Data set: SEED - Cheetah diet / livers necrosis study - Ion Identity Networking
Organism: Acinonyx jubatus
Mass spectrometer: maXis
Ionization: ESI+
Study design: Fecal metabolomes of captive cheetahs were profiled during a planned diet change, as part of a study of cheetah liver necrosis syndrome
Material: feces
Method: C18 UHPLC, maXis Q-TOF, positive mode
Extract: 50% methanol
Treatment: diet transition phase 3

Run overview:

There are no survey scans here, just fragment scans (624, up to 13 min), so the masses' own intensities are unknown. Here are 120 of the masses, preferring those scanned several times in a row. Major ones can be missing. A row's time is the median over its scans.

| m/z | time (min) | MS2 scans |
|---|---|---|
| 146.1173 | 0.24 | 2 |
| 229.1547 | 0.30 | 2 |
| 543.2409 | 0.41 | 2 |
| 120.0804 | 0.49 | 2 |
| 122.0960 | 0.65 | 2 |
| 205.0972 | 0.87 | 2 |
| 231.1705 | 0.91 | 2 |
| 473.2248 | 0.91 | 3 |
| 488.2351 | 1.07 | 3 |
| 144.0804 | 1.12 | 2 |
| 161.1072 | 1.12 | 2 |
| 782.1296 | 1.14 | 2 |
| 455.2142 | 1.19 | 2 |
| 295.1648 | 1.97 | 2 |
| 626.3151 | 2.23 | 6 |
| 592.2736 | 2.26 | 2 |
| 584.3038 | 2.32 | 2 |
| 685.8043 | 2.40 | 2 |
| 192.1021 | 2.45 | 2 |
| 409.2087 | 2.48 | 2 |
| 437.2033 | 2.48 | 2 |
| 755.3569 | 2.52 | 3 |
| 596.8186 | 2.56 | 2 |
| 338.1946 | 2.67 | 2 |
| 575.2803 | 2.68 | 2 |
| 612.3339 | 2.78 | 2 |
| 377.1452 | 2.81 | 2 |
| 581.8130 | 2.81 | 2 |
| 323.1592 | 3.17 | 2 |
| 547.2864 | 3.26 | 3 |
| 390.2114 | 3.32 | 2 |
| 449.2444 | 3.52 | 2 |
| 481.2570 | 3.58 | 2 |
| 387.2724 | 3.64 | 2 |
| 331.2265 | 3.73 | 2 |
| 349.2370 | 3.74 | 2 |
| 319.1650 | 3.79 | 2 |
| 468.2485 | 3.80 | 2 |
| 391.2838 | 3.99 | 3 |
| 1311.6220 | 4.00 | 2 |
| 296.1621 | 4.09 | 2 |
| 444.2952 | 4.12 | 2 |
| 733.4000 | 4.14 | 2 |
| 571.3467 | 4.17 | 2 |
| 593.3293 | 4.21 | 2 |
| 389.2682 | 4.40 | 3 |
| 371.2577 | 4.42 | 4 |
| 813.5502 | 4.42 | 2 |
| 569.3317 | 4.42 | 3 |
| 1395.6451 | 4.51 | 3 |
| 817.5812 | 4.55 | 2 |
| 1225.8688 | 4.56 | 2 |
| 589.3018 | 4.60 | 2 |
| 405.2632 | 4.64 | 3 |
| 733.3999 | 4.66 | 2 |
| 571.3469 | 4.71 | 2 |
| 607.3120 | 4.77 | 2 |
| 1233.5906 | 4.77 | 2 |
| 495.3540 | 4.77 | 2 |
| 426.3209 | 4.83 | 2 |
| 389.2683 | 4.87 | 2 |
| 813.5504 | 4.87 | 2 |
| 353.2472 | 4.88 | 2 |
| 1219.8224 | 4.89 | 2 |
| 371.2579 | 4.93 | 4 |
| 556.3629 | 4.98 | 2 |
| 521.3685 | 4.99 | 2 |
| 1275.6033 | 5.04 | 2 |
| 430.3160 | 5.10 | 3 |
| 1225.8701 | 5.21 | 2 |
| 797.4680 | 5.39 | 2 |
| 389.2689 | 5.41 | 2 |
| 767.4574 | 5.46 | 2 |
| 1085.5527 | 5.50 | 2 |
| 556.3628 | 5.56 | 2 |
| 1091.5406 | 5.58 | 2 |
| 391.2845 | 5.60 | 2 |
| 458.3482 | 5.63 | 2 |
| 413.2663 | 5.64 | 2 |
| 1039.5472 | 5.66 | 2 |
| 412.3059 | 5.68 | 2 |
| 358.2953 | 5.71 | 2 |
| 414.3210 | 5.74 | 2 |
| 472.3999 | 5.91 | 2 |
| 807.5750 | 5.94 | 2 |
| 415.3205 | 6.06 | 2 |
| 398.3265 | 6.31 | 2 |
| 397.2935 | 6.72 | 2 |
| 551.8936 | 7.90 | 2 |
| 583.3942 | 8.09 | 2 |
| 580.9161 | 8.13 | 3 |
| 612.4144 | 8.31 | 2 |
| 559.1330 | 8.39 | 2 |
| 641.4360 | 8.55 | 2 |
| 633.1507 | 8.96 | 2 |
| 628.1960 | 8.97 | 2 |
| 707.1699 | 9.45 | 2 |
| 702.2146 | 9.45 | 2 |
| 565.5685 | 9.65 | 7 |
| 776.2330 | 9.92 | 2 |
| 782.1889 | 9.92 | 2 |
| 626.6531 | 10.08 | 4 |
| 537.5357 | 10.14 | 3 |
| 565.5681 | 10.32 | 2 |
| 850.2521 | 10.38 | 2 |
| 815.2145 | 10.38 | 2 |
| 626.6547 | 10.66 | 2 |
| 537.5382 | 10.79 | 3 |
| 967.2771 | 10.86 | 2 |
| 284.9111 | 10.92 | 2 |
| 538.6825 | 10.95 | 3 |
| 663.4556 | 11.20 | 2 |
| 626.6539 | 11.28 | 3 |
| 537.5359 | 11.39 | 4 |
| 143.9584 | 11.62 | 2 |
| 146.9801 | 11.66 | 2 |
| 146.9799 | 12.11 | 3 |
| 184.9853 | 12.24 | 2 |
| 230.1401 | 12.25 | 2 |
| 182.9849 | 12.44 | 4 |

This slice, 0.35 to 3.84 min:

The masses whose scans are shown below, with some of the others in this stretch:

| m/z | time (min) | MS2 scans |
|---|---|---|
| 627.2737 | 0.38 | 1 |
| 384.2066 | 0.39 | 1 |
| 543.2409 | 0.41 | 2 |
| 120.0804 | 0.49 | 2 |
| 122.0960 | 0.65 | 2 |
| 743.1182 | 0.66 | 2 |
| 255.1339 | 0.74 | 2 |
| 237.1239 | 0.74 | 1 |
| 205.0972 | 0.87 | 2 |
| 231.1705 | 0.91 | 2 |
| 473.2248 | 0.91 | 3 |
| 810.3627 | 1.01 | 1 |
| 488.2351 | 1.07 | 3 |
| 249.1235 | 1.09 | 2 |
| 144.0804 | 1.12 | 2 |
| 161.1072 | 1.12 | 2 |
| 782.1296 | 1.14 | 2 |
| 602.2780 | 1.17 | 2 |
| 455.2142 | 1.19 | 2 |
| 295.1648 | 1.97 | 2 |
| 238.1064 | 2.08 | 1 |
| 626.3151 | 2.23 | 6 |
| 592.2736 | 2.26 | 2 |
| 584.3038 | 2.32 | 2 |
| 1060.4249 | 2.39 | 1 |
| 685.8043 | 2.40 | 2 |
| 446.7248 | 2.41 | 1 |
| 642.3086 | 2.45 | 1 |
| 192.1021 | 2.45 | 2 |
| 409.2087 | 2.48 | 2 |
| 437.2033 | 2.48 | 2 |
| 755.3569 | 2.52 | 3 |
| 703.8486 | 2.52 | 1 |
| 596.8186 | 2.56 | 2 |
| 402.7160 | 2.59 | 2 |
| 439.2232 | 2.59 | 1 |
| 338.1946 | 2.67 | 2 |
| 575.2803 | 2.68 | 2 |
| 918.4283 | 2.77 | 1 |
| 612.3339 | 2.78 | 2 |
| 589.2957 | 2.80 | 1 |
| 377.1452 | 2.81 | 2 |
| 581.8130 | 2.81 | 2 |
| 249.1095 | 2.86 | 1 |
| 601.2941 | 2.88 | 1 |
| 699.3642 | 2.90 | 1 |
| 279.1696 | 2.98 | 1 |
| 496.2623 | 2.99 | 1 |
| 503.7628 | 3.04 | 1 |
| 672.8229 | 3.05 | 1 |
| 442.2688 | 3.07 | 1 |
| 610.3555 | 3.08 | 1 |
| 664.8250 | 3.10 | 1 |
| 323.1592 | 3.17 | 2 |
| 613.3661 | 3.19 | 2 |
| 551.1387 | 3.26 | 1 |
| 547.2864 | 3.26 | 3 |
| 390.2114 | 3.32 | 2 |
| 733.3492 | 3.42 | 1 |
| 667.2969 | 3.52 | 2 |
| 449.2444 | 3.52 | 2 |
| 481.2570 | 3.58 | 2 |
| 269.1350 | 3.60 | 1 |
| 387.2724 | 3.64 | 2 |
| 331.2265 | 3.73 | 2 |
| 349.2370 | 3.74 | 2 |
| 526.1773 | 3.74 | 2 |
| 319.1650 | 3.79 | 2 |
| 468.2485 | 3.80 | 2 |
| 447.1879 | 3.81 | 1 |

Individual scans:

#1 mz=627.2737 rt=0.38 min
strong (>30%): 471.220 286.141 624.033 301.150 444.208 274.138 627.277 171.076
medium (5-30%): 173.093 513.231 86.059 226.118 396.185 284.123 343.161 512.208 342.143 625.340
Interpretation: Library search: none. Formula: undetermined. Small ions: 171.076 C7H11N2O3+, 86.059 C4H8NO+.

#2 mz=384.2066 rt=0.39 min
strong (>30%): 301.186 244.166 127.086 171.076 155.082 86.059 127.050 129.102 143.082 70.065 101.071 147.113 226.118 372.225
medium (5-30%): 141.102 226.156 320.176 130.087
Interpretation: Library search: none. Formula: undetermined. Small ions: 171.076 C7H11N2O3+, 155.082 C7H11N2O2+, 147.113 C6H15N2O2+, 143.082 C6H11N2O2+, 141.102 C7H13N2O+, 129.102 C6H13N2O+, 127.086 C6H11N2O+, 127.050 C5H7N2O2+, 101.071 C4H9N2O+, 86.059 C4H8NO+, 70.065 C4H8N+.

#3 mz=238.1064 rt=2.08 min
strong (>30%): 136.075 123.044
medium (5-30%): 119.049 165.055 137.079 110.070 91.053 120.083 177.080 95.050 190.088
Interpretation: Likely 3-(4-hydroxyphenyl)-2-(propanoylamino)propanoic acid, CCC(=O)NC(Cc1ccc(O)cc1)C(=O)O (C12H15NO4, [M+H]+). Confidence 0.79.
Structure candidates for C12H15NO4 [M+H]+, most likely first:
  0.79 3-(4-hydroxyphenyl)-2-(propanoylamino)propanoic acid, CCC(=O)NC(Cc1ccc(O)cc1)C(=O)O
  0.21 something else
Annotated peaks:
  91.053: C7H7+ benzyl/tropylium
  95.050: C6H7O+ (piece *c1ccc(O)cc1)
  119.049: C8H7O+
  123.044: C7H7O2+
  136.075: C8H10NO+ tyrosine immonium
  165.055: C9H9O3+ (piece *C(Cc1ccc(O)cc1)C(=O)O)

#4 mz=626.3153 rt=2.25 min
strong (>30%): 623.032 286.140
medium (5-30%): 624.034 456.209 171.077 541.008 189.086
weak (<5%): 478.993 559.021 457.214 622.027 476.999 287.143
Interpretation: Best ion formula, uncertain: C27H44N7O10+. Much of the strong signal is not assigned to this ion.

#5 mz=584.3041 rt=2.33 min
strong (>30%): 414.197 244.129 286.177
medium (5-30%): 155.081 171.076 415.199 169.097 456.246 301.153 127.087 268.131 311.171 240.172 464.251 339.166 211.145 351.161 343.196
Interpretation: Best ion formula, uncertain: C25H42N7O9+. Confidence 0.64.
Annotated peaks:
  127.087: C6H11N2O+
  155.081: C7H11N2O2+
  169.097: C8H13N2O2+
  171.076: C7H11N2O3+
  244.129: C10H18N3O4+
  268.131: C15H16N4O+•
  286.177: C14H20N7+
  301.153: C17H21N2O3+
  311.171: C14H23N4O4+
  339.166: C15H23N4O5+
  351.161: C11H23N6O7+
  414.197: C17H28N5O7+

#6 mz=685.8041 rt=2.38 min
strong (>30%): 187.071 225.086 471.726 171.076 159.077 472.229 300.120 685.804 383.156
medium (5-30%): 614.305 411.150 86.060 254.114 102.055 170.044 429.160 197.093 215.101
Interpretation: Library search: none. Formula: undetermined. Small ions: 171.076 C7H11N2O3+, 102.055 C4H8NO2+, 86.060 C4H8NO+.

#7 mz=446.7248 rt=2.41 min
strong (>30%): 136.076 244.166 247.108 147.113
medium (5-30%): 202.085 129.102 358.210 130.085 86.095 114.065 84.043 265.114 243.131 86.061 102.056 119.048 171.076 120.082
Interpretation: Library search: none. Formula: undetermined. Small ions: 171.076 C7H11N2O3+, 136.076 C8H10NO+, 129.102 C6H13N2O+.

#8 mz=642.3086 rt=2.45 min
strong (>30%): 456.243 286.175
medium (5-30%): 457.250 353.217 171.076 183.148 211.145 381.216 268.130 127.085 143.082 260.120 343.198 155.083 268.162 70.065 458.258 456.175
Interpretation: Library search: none. Formula: undetermined. Small ions: 171.076 C7H11N2O3+, 143.082 C6H11N2O2+, 70.065 C4H8N+.

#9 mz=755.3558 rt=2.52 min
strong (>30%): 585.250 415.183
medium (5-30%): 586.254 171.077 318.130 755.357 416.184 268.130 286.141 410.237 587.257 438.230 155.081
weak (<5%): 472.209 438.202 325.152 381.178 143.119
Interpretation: Best ion formula, uncertain: C32H51N8O13+. Confidence 0.68.
Annotated peaks:
  155.081: C7H11N2O2+
  268.130: C13H14N7+
  286.141: C13H16N7O+
  438.230: C15H32N7O8+
  755.357: C32H51N8O13+ (precursor)

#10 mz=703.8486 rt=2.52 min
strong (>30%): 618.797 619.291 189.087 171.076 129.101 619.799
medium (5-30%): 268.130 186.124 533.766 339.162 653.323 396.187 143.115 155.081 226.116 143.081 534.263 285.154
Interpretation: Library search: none. Formula: undetermined. Small ions: 171.076 C7H11N2O3+, 155.081 C7H11N2O2+, 143.081 C6H11N2O2+.

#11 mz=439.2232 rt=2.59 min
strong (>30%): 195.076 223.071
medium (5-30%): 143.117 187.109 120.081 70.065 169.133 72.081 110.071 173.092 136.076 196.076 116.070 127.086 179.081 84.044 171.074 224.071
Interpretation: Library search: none. Formula: undetermined. Small ions: 173.092 C7H13N2O3+, 169.133 C9H17N2O+, 143.117 C7H15N2O+, 136.076 C8H10NO+, 127.086 C6H11N2O+, 120.081 C8H10N+, 116.070 C5H10NO2+, 110.071 C5H8N3+, 84.044 C4H6NO+, 72.081 C4H10N+, 70.065 C4H8N+.

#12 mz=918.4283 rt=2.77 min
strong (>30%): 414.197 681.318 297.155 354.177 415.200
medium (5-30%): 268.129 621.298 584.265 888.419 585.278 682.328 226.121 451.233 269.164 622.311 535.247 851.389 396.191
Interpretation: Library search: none. Formula: undetermined. Precursor loses CH2O to 888.419.

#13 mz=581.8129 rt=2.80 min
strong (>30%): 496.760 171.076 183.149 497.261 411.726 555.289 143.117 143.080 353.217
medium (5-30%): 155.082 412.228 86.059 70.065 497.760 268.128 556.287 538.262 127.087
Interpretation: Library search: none. Formula: undetermined. Small ions: 171.076 C7H11N2O3+, 127.087 C6H11N2O+, 70.065 C4H8N+.

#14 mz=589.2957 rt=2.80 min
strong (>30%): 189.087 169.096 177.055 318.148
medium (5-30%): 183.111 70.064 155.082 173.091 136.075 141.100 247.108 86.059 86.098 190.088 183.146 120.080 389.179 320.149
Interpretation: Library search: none. Formula: undetermined. Small ions: 173.091 C7H13N2O3+, 155.082 C7H11N2O2+, 120.080 C8H10N+, 86.059 C4H8NO+, 70.064 C4H8N+.

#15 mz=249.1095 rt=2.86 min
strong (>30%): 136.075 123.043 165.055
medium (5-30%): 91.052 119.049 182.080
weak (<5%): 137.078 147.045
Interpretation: Ion formula C12H18NaO4+; adduct and structure open. This ion alone may not settle the call. Much of the strong signal is not assigned to this ion.

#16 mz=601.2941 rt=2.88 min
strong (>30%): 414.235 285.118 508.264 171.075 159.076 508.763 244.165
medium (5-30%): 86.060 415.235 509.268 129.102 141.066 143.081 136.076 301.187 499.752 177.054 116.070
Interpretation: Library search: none. Formula: undetermined. Small ions: 159.076 C6H11N2O3+, 143.081 C6H11N2O2+, 129.102 C6H13N2O+, 116.070 C5H10NO2+, 86.060 C4H8NO+.

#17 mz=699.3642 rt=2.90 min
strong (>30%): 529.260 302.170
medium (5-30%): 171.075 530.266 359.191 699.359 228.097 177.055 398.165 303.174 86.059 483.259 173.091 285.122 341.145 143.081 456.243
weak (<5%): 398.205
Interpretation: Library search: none. Formula: undetermined. Small ions: 171.075 C7H11N2O3+, 143.081 C6H11N2O2+.

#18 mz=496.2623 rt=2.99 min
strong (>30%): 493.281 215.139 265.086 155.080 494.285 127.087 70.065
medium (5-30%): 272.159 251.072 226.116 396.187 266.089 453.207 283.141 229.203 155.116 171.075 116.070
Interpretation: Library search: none. Formula: undetermined. Small ions: 127.087 C6H11N2O+, 116.070 C5H10NO2+, 70.065 C4H8N+.

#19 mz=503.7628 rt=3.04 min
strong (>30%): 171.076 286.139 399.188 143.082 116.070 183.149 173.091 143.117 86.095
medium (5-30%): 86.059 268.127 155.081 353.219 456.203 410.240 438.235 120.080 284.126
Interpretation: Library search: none. Formula: undetermined. Small ions: 173.091 C7H13N2O3+, 171.076 C7H11N2O3+, 155.081 C7H11N2O2+, 143.117 C7H15N2O+, 143.082 C6H11N2O2+, 120.080 C8H10N+, 116.070 C5H10NO2+, 86.059 C4H8NO+.

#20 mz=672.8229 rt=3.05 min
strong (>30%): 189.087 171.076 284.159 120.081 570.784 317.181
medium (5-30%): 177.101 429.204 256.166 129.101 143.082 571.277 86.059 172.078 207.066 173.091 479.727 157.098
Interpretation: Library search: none. Formula: undetermined. Small ions: 173.091 C7H13N2O3+, 171.076 C7H11N2O3+, 120.081 C8H10N+.

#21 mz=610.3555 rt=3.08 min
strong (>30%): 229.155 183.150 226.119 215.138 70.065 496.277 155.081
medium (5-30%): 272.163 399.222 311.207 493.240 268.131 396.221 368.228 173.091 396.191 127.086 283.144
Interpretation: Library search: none. Formula: undetermined. Small ions: 155.081 C7H11N2O2+, 70.065 C4H8N+.

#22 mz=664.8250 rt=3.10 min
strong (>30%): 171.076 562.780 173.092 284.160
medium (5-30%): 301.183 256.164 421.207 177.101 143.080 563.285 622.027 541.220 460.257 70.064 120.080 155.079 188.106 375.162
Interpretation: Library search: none. Formula: undetermined. Small ions: 171.076 C7H11N2O3+, 120.080 C8H10N+, 70.064 C4H8N+.

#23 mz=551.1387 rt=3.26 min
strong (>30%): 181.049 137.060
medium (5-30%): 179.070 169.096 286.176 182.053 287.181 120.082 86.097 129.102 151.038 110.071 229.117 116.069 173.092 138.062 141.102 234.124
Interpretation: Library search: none. Formula: undetermined. Small ions: 141.102 C7H13N2O+, 137.060 C8H9O2+, 129.102 C6H13N2O+, 110.071 C5H8N3+.

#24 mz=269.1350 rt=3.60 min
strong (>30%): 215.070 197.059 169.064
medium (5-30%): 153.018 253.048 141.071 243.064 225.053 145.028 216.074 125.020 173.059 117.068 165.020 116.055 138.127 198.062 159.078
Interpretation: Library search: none. Formula: undetermined. Small ions: 138.127 C9H16N+.

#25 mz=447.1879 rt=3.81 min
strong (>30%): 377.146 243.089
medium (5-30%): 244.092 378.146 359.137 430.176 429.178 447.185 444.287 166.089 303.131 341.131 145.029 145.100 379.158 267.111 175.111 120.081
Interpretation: Best ion formula, uncertain: C21H27N4O7+. Confidence 0.61.
Structure candidates for C21H26N4O7 [M+H]+, most likely first:
  0.39 CCCC(=O)OCC(O)C(O)C(O)Cn1c2nc(=O)[nH]c(=O)c-2nc2cc(C)c(C)cc21
  0.61 something else
Annotated peaks:
  120.081: C8H10N+
  145.100: C11H13+
  175.111: C12H15O+
  243.089: C14H13NO3+•
  359.137: C19H21NO6+•
  377.146: C19H23NO7+•
  447.185: C21H27N4O7+ (precursor)

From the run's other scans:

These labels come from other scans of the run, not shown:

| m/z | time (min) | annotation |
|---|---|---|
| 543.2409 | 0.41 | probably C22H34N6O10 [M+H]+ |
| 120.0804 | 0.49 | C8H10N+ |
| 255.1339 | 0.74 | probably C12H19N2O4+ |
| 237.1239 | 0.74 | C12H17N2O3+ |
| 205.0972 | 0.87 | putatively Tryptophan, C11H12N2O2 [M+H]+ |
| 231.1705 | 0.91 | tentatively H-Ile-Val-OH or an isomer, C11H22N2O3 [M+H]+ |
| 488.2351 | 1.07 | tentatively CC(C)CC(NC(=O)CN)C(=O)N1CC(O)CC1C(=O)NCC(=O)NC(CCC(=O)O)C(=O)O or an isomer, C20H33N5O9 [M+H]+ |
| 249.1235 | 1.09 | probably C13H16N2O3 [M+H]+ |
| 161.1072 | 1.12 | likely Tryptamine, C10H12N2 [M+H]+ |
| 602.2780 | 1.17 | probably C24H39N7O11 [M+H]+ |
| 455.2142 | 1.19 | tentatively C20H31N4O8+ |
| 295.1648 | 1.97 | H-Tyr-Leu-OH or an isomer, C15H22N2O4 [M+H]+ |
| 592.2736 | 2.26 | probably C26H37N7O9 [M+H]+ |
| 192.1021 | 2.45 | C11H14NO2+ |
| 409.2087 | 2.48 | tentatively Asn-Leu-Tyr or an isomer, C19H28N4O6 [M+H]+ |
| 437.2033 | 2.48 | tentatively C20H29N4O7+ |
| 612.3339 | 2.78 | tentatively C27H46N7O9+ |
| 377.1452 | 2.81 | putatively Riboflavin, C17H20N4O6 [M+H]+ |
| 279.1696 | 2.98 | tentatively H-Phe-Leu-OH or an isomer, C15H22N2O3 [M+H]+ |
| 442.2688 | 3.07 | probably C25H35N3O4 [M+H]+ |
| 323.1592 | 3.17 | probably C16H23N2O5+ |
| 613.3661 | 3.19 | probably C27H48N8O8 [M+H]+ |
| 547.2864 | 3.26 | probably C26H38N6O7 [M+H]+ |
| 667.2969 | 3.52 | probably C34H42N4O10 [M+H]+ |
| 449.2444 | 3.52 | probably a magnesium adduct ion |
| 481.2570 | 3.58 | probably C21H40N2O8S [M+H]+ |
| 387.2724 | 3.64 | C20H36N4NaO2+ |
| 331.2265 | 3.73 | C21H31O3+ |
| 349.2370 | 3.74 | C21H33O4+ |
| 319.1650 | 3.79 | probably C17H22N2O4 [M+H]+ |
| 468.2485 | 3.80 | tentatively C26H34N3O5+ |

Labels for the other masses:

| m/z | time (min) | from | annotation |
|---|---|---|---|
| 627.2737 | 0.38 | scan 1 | no label |
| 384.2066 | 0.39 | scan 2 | no label |
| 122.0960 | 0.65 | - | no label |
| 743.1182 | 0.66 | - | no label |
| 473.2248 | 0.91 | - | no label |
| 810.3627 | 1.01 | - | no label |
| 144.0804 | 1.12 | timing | probably [M+H-NH3]+ of the molecule that gives 161.1072 (likely Tryptamine) |
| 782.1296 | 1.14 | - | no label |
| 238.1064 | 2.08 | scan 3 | likely 3-(4-hydroxyphenyl)-2-(propanoylamino)propanoic acid, C12H15NO4 [M+H]+ |
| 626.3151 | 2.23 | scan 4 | tentatively C27H44N7O10+ (the spectrum may be mixed) |
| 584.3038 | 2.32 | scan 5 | tentatively C25H42N7O9+ |
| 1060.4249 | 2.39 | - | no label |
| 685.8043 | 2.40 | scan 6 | no label |
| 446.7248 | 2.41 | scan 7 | no label |
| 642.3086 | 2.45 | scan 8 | no label |
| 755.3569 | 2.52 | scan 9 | tentatively C32H51N8O13+ |
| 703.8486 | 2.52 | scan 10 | no label |
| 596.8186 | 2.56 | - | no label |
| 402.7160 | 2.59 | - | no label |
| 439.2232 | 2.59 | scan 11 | no label |
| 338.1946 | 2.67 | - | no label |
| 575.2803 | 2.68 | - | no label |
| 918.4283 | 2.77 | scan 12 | no label |
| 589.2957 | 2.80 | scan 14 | no label |
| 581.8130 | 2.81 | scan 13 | no label |
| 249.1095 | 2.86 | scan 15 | probably C12H18NaO4+ (the spectrum may be mixed) |
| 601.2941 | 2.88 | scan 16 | no label |
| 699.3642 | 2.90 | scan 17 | no label |
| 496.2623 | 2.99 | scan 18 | no label |
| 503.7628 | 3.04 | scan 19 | no label |
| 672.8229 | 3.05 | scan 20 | no label |
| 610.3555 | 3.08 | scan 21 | no label |
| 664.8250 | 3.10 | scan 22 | no label |
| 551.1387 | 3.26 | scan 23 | no label |
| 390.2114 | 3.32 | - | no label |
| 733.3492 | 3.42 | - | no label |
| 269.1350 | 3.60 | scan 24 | no label |
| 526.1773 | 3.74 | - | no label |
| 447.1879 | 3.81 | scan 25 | tentatively C21H27N4O7+ |

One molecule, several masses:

- At 1.12 min, 2 masses probably come from one molecule, likely Tryptamine (C10H12N2): 161.1072 [M+H]+ and 144.0804 [M+H-NH3]+.